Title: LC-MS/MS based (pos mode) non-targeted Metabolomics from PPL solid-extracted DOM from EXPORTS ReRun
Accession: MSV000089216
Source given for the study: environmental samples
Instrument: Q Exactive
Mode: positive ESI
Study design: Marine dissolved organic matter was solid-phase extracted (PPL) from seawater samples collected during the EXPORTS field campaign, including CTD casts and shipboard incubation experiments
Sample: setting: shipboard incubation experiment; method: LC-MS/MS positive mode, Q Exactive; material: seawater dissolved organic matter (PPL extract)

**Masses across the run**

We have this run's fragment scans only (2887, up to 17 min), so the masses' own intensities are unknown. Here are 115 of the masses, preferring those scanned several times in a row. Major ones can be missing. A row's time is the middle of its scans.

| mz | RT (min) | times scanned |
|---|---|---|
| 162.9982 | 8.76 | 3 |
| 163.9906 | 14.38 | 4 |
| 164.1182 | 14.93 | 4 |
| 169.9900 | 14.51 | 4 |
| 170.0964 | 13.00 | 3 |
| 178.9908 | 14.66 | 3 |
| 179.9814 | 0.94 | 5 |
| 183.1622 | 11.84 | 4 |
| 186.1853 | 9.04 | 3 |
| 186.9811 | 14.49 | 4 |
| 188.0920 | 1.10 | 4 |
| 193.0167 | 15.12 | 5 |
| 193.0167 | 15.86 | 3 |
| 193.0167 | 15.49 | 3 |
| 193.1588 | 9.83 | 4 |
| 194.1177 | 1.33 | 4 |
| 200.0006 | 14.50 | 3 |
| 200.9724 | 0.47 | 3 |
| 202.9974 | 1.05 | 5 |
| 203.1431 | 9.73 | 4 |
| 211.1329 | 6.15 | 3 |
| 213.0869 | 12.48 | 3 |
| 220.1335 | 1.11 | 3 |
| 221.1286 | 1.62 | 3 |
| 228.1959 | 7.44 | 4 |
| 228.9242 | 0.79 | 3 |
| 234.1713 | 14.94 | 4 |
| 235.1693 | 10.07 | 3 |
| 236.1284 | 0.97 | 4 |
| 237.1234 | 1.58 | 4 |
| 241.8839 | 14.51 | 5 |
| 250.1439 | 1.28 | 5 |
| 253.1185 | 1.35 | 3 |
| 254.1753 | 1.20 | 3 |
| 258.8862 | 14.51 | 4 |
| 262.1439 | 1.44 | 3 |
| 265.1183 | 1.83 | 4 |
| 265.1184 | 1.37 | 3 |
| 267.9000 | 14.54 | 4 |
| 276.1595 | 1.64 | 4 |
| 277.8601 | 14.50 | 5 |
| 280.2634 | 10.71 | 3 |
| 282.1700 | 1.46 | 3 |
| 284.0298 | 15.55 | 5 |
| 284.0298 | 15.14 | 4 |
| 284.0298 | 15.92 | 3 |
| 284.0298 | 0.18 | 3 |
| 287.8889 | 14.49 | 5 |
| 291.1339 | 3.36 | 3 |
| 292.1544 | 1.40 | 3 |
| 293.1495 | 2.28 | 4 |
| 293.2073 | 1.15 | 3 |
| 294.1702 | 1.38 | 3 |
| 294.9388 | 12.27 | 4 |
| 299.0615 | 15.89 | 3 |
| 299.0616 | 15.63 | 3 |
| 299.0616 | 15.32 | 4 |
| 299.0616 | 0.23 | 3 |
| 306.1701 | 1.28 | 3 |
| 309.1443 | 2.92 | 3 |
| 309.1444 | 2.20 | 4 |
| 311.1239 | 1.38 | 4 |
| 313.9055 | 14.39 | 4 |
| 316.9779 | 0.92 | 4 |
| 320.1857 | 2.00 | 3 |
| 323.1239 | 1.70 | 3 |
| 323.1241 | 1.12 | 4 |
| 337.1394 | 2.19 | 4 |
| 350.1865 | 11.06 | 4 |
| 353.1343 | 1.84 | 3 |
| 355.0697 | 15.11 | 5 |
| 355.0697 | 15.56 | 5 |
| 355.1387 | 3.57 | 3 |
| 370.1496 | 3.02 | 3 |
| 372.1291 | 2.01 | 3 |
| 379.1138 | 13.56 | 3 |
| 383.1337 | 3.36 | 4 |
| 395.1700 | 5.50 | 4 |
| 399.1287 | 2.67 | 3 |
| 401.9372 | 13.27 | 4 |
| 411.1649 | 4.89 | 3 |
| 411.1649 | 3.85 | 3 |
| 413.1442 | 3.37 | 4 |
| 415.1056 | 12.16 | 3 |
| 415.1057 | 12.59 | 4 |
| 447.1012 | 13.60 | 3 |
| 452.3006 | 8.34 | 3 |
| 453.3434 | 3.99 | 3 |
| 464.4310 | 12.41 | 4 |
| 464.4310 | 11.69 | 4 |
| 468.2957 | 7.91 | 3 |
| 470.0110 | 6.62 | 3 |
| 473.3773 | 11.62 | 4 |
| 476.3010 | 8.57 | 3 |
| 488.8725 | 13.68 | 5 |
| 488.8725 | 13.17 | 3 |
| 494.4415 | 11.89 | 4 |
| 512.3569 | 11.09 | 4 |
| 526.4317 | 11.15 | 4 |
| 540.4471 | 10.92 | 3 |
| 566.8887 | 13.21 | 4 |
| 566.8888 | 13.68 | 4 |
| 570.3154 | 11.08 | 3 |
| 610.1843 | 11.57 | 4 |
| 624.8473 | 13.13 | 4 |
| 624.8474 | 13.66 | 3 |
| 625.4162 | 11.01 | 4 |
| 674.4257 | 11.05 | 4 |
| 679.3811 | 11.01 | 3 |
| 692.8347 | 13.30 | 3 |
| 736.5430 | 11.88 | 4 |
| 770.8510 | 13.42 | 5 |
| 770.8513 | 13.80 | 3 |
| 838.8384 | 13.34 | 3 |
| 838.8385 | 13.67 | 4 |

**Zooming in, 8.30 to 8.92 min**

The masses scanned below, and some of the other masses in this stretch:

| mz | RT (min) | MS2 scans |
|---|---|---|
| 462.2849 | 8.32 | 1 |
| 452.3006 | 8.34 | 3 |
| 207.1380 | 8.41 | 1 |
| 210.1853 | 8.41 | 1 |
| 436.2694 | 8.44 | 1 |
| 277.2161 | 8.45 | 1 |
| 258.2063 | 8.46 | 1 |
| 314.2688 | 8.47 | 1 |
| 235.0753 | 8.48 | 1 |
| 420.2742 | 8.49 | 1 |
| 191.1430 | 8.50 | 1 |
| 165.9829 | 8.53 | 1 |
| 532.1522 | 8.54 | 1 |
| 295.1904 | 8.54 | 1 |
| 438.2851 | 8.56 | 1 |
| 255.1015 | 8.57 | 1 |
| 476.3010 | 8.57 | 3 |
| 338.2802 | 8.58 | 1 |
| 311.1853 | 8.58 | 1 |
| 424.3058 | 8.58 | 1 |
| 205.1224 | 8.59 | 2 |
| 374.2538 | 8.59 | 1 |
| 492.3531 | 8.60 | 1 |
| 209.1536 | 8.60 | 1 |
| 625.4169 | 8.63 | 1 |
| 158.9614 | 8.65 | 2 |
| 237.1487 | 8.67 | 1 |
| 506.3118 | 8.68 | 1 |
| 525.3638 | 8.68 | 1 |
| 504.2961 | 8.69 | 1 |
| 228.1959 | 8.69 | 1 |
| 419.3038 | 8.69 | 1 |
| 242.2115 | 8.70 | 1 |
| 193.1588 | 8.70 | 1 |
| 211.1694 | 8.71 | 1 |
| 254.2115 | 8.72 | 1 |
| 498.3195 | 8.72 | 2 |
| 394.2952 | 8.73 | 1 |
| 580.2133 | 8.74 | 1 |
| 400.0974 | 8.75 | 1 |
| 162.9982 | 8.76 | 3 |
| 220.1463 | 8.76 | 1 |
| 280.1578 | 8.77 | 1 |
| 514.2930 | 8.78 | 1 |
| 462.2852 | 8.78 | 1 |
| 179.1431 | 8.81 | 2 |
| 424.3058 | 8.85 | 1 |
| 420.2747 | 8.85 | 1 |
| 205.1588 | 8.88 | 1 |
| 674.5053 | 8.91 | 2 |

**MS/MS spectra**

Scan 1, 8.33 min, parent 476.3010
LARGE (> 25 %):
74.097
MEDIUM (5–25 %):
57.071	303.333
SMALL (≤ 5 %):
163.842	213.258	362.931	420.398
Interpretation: Best ion formula, uncertain: C27H42NO6+. This scan alone may not settle the call.
Peak formulas, by exact mass: 57.071: C4H9+ | 74.097: C4H12N+

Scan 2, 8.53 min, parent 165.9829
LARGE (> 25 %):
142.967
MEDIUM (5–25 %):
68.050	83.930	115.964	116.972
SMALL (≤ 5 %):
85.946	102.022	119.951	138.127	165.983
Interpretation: Reads as inorganic or metal-containing ion. This scan alone may not settle the call.

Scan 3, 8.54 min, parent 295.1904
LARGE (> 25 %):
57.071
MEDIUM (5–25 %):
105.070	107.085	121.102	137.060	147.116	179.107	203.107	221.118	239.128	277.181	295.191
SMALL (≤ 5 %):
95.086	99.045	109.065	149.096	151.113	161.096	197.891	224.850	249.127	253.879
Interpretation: [M+H]+ of C17H26O4; a weak lead is CC(C)(C)C1=CC(O)(CCC(=O)O)C=C(C(C)(C)C)C1=O or something close to it.
Peak formulas, by exact mass: 57.071: C4H9+ | 95.086: C7H11+ | 99.045: C5H7O2+ (C12H20O2 lost) | 105.070: C8H9+ (C9H18O4 lost) | 107.085: C8H11+ (C9H16O4 lost) | 121.102: C9H13+ (C8H14O4 lost) | 137.060: C8H9O2+ (C9H18O2 lost) | 149.096: C10H13O+ (C7H14O3 lost) | 151.113: C10H15O+ (C7H12O3 lost) | 161.096: C11H13O+ (C6H14O3 lost) | 179.107: C11H15O2+ (C6H12O2 lost) | 221.118: C13H17O3+ (C4H10O lost) | 239.128: C13H19O4+ (C4H8 lost) | 277.181: C17H25O3+ (H2O lost) | 295.191: precursor
Candidates for C17H26O4 [M+H]+, with the chance of each: CC(C)(C)C1=CC(O)(CCC(=O)O)C=C(C(C)(C)C)C1=O 0.24 | something else 0.76

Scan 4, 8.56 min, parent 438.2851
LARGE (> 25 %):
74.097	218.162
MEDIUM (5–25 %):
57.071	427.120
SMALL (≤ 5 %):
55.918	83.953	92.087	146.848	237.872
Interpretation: Best ion formula, uncertain: C24H40NO6+. This scan alone may not settle the call.
Peak formulas, by exact mass: 57.071: C4H9+ | 74.097: C4H12N+

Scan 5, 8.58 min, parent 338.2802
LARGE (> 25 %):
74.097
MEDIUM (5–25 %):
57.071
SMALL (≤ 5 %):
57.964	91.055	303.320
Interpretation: Ion C19H36N3O2+, likely [M+H]+ of C19H35N3O2; structure open.
Peak formulas, by exact mass: 57.071: C4H9+ | 74.097: C4H12N+ | 91.055: C7H7+

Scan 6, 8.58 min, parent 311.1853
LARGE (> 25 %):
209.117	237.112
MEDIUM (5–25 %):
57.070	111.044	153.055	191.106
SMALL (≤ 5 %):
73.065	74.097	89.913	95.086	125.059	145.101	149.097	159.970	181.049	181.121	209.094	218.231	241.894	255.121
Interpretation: Ion C17H27O5+, likely [M+H]+ of C17H26O5; structure open.
Peak formulas, by exact mass: 57.070: C4H9+ | 111.044: C6H7O2+ | 153.055: C8H9O3+ (C9H18O2 lost) | 181.049: C9H9O4+ (C8H18O lost) | 209.117: C12H17O3+ (C5H10O2 lost) | 237.112: C13H17O4+ (C4H10O lost)

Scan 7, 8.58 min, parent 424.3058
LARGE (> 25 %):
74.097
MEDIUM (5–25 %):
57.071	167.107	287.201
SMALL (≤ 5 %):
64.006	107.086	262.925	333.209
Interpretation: Best ion formula, uncertain: C24H42NO5+.
Peak formulas, by exact mass: 57.071: C4H9+ | 74.097: C4H12N+ | 107.086: C8H11+ | 167.107: C10H15O2+

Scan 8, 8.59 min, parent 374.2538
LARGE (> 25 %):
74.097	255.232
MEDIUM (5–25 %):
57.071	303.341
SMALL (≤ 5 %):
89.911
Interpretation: Best ion formula, uncertain: C19H36NO6+.
Peak formulas, by exact mass: 57.071: C4H9+ | 74.097: C4H12N+ | 255.232: C16H31O2+ (C3H5NO4 lost)

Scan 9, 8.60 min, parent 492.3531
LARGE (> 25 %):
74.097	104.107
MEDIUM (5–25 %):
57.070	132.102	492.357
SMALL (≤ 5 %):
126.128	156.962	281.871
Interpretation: By mass alone: 132.102 C6H14NO2+, 104.107 C5H14NO+, 74.097 C4H12N+, 57.070 C4H9+. Formula candidates: C25H50NO8+, score 0.89. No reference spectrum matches.

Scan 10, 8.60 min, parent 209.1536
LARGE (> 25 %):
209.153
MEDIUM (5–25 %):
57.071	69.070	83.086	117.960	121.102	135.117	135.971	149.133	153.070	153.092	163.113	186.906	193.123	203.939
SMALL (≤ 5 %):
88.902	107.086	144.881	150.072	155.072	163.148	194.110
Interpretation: Best ion formula, uncertain: C13H21O2+.
Peak formulas, by exact mass: 57.071: C4H9+ (C9H12O2 lost) | 69.070: C5H9+ (C8H12O2 lost) | 83.086: C6H11+ (C7H10O2 lost) | 107.086: C8H11+ (C5H10O2 lost) | 121.102: C9H13+ (C4H8O2 lost) | 135.117: C10H15+ (C3H6O2 lost) | 149.133: C11H17+ (C2H4O2 lost) | 153.092: C9H13O2+ (C4H8 lost) | 163.113: C11H15O+ (C2H6O lost) | 163.148: C12H19+ (CH2O2 lost) | 193.123: C12H17O2+ (CH4 lost) | 209.153: precursor

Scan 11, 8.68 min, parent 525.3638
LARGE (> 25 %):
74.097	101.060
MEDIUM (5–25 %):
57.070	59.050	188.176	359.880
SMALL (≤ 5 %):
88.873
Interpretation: By mass alone: 101.060 C5H9O2+, 59.050 C3H7O+, 57.070 C4H9+. Formula: undetermined. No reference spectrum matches.

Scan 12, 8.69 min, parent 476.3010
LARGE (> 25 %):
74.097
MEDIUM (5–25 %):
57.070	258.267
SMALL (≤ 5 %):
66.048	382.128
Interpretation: Best ion formula, uncertain: C27H42NO6+.
Peak formulas, by exact mass: 57.070: C4H9+ | 74.097: C4H12N+

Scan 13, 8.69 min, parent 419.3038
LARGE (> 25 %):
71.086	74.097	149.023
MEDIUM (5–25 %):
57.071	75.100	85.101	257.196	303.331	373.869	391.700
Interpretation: By mass alone: 149.023 C8H5O3+, 85.101 C6H13+, 74.097 C4H12N+, 71.086 C5H11+. Formula candidates: C22H44ClN2O3+, score 0.10. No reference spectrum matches.

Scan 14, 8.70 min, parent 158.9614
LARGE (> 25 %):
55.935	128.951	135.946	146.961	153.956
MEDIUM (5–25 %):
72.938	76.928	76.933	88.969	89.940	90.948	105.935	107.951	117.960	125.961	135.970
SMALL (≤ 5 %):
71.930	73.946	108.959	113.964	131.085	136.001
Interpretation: Reads as salt cluster ion.

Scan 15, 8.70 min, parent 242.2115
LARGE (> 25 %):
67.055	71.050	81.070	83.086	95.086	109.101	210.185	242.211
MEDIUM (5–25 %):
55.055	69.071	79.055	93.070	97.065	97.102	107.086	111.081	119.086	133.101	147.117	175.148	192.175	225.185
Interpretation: Ion C14H28NO2+, likely [M+H]+ of C14H27NO2; structure open.
Peak formulas, by exact mass: 55.055: C4H7+ (C10H21NO2 lost) | 67.055: C5H7+ (C9H21NO2 lost) | 69.071: C5H9+ (C9H19NO2 lost) | 71.050: C4H7O+ (C10H21NO lost) | 79.055: C6H7+ | 81.070: C6H9+ (C8H19NO2 lost) | 83.086: C6H11+ (C8H17NO2 lost) | 93.070: C7H9+ | 95.086: C7H11+ (C7H17NO2 lost) | 97.065: C6H9O+ (C8H19NO lost) | 97.102: C7H13+ (C7H15NO2 lost) | 107.086: C8H11+ | 109.101: C8H13+ (C6H15NO2 lost) | 111.081: C7H11O+ (C7H17NO lost) | 119.086: C9H11+ | 133.101: C10H13+ | 147.117: C11H15+ | 175.148: C13H19+ | 192.175: C13H22N+ | 210.185: C13H24NO+ (CH4O lost) | 225.185: C14H25O2+ (NH3 lost) | 242.211: precursor
Candidates for C14H27NO2 [M+H]+, with the chance of each: methyl (Z)-13-aminotridec-8-enoate, COC(=O)CCCCCCC=CCCCCN 0.41 | something else 0.59

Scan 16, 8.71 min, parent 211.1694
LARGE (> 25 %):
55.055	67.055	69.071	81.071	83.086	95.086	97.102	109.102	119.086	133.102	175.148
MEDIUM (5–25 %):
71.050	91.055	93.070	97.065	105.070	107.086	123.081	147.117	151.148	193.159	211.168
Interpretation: Likely the lipid FA 13:1;O (C13H24O3, [M+H-H2O]+).
Peak formulas, by exact mass: 55.055: C4H7+ (C9H16O2 lost) | 67.055: C5H7+ (C8H16O2 lost) | 69.071: C5H9+ (C8H14O2 lost) | 71.050: C4H7O+ (C9H16O lost) | 81.071: C6H9+ (C7H14O2 lost) | 83.086: C6H11+ (C7H12O2 lost) | 91.055: C7H7+ | 93.070: C7H9+ (C6H14O2 lost) | 95.086: C7H11+ (C6H12O2 lost) | 97.065: C6H9O+ (C7H14O lost) | 97.102: C7H13+ (C6H10O2 lost) | 105.070: C8H9+ | 107.086: C8H11+ (C5H12O2 lost) | 109.102: C8H13+ (C5H10O2 lost) | 123.081: C8H11O+ (C5H12O lost) | 133.102: C10H13+ | 147.117: C11H15+ | 151.148: C11H19+ (C2H4O2 lost) | 175.148: C13H19+ (2 H2O lost) | 193.159: C13H21O+ (H2O lost) | 211.168: precursor

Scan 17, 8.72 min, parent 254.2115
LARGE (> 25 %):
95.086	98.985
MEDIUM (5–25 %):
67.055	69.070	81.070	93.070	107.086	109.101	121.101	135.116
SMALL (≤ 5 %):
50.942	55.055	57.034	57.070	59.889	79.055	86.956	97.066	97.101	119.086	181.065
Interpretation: The ion is C15H28NO2+. Much of the strong signal is not assigned to this ion.

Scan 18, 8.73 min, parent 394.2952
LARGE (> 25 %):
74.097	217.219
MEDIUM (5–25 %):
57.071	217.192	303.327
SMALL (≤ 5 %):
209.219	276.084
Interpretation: The ion is C23H40NO4+. This scan alone may not settle the call.
Peak formulas, by exact mass: 57.071: C4H9+ | 74.097: C4H12N+

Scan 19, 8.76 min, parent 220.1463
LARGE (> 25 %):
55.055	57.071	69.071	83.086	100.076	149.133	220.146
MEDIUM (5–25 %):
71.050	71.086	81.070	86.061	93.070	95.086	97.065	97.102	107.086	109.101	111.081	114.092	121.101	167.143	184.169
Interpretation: Losses from the precursor: HCl to 184.169. By mass alone: 167.143 C11H19O+, 149.133 C11H17+, 121.101 C9H13+, 114.092 C6H12NO+, 111.081 C7H11O+, 109.101 C8H13+, 107.086 C8H11+, 100.076 C5H10NO+, 97.102 C7H13+, 97.065 C6H9O+, 95.086 C7H11+, 93.070 C7H9+, 86.061 C4H8NO+, 83.086 C6H11+, 81.070 C6H9+, 71.050 C4H7O+, 69.071 C5H9+. Formula: undetermined. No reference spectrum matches.

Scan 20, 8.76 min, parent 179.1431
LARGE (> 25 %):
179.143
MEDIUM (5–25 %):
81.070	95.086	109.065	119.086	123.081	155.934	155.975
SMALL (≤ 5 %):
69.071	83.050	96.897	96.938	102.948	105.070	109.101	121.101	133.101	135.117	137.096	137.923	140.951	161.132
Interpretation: Ion C12H19O+, likely [M+H]+ of C12H18O; structure open.
Peak formulas, by exact mass: 69.071: C5H9+ (C7H10O lost) | 81.070: C6H9+ (C6H10O lost) | 83.050: C5H7O+ (C7H12 lost) | 95.086: C7H11+ (C5H8O lost) | 105.070: C8H9+ (C4H10O lost) | 109.065: C7H9O+ (C5H10 lost) | 109.101: C8H13+ (C4H6O lost) | 119.086: C9H11+ (C3H8O lost) | 121.101: C9H13+ (C3H6O lost) | 123.081: C8H11O+ (C4H8 lost) | 133.101: C10H13+ (C2H6O lost) | 135.117: C10H15+ (C2H4O lost) | 137.096: C9H13O+ (C3H6 lost) | 161.132: C12H17+ (H2O lost) | 179.143: precursor

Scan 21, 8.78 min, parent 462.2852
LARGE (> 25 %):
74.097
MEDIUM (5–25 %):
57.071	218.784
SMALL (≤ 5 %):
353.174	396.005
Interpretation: Best ion formula, uncertain: C26H40NO6+. This scan alone may not settle the call.
Peak formulas, by exact mass: 57.071: C4H9+ | 74.097: C4H12N+

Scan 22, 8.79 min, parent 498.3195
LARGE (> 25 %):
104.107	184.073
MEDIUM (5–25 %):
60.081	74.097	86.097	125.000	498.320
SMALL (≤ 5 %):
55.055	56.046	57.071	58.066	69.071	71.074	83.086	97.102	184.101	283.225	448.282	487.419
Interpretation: A weak lead: LPC 15:0;O, C23H48NO8P, [M+H]+.
Peak formulas, by exact mass: 60.081: C3H10N+ | 74.097: C4H12N+ | 86.097: C5H12N+ | 104.107: C5H14NO+ | 125.000: C2H6O4P+ | 184.073: C5H15NO4P+ | 498.320: precursor

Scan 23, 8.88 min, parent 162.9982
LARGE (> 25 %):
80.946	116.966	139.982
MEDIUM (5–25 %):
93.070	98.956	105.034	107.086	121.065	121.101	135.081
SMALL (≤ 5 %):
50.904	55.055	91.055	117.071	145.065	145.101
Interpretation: Reads as inorganic or metal-containing ion. This scan alone may not settle the call.

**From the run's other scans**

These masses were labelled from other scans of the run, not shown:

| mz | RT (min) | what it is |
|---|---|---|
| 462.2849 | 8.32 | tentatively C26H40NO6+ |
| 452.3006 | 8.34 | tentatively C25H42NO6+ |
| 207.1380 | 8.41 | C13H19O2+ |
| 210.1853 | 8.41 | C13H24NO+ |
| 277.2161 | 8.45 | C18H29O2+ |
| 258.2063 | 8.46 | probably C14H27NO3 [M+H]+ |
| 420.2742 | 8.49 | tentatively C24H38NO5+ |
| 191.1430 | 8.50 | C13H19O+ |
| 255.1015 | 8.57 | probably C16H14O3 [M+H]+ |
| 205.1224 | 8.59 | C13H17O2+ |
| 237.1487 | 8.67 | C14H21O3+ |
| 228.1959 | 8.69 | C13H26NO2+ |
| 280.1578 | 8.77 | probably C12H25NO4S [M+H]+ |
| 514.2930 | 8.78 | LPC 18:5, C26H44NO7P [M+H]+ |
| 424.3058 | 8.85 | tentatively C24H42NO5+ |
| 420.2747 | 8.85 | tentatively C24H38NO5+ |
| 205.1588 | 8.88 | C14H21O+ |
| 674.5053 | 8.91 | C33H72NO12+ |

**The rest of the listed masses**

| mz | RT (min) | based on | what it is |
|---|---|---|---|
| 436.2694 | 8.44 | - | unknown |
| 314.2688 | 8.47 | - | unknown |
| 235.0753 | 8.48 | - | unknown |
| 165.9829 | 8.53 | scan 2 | probably an inorganic or metal-containing ion |
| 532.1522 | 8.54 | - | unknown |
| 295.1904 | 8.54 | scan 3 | tentatively CC(C)(C)C1=CC(O)(CCC(=O)O)C=C(C(C)(C)C)C1=O or an isomer, C17H26O4 [M+H]+, usually a lab contaminant |
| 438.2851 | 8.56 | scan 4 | tentatively C24H40NO6+ |
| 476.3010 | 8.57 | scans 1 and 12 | tentatively C27H42NO6+ |
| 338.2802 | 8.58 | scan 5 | probably C19H35N3O2 [M+H]+ |
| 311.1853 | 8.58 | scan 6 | probably C17H26O5 [M+H]+ |
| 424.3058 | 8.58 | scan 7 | tentatively C24H42NO5+ |
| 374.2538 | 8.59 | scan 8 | tentatively C19H36NO6+ |
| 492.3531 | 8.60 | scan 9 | unknown |
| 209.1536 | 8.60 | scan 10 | tentatively C13H21O2+ |
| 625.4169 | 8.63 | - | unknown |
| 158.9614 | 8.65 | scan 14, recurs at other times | probably a salt cluster ion (perhaps background, or a peak's tail) |
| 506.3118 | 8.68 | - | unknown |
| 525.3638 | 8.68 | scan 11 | unknown |
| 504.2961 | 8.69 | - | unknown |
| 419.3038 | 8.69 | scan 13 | unknown |
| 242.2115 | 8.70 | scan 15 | probably C14H27NO2 [M+H]+ |
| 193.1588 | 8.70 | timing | probably [M+H-2H2O]+ of the molecule that gives 211.1694 (likely FA 13:1;O) |
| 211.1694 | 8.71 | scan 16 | likely FA 13:1;O, C13H24O3 [M+H-H2O]+ |
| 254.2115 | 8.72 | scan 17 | probably C15H28NO2+ (the spectrum may be mixed) |
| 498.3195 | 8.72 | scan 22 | tentatively LPC 15:0;O, C23H48NO8P [M+H]+ |
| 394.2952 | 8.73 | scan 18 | probably C23H40NO4+ |
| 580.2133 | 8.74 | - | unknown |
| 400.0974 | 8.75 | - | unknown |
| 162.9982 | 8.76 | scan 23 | probably an inorganic or metal-containing ion |
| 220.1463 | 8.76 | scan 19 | unknown |
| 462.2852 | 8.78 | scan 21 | tentatively C26H40NO6+ |
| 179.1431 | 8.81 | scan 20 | probably C12H18O [M+H]+ |

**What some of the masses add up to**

- At 8.71 min, 2 masses probably come from one molecule, likely FA 13:1;O (C13H24O3): 211.1694 [M+H-H2O]+ and 193.1588 [M+H-2H2O]+.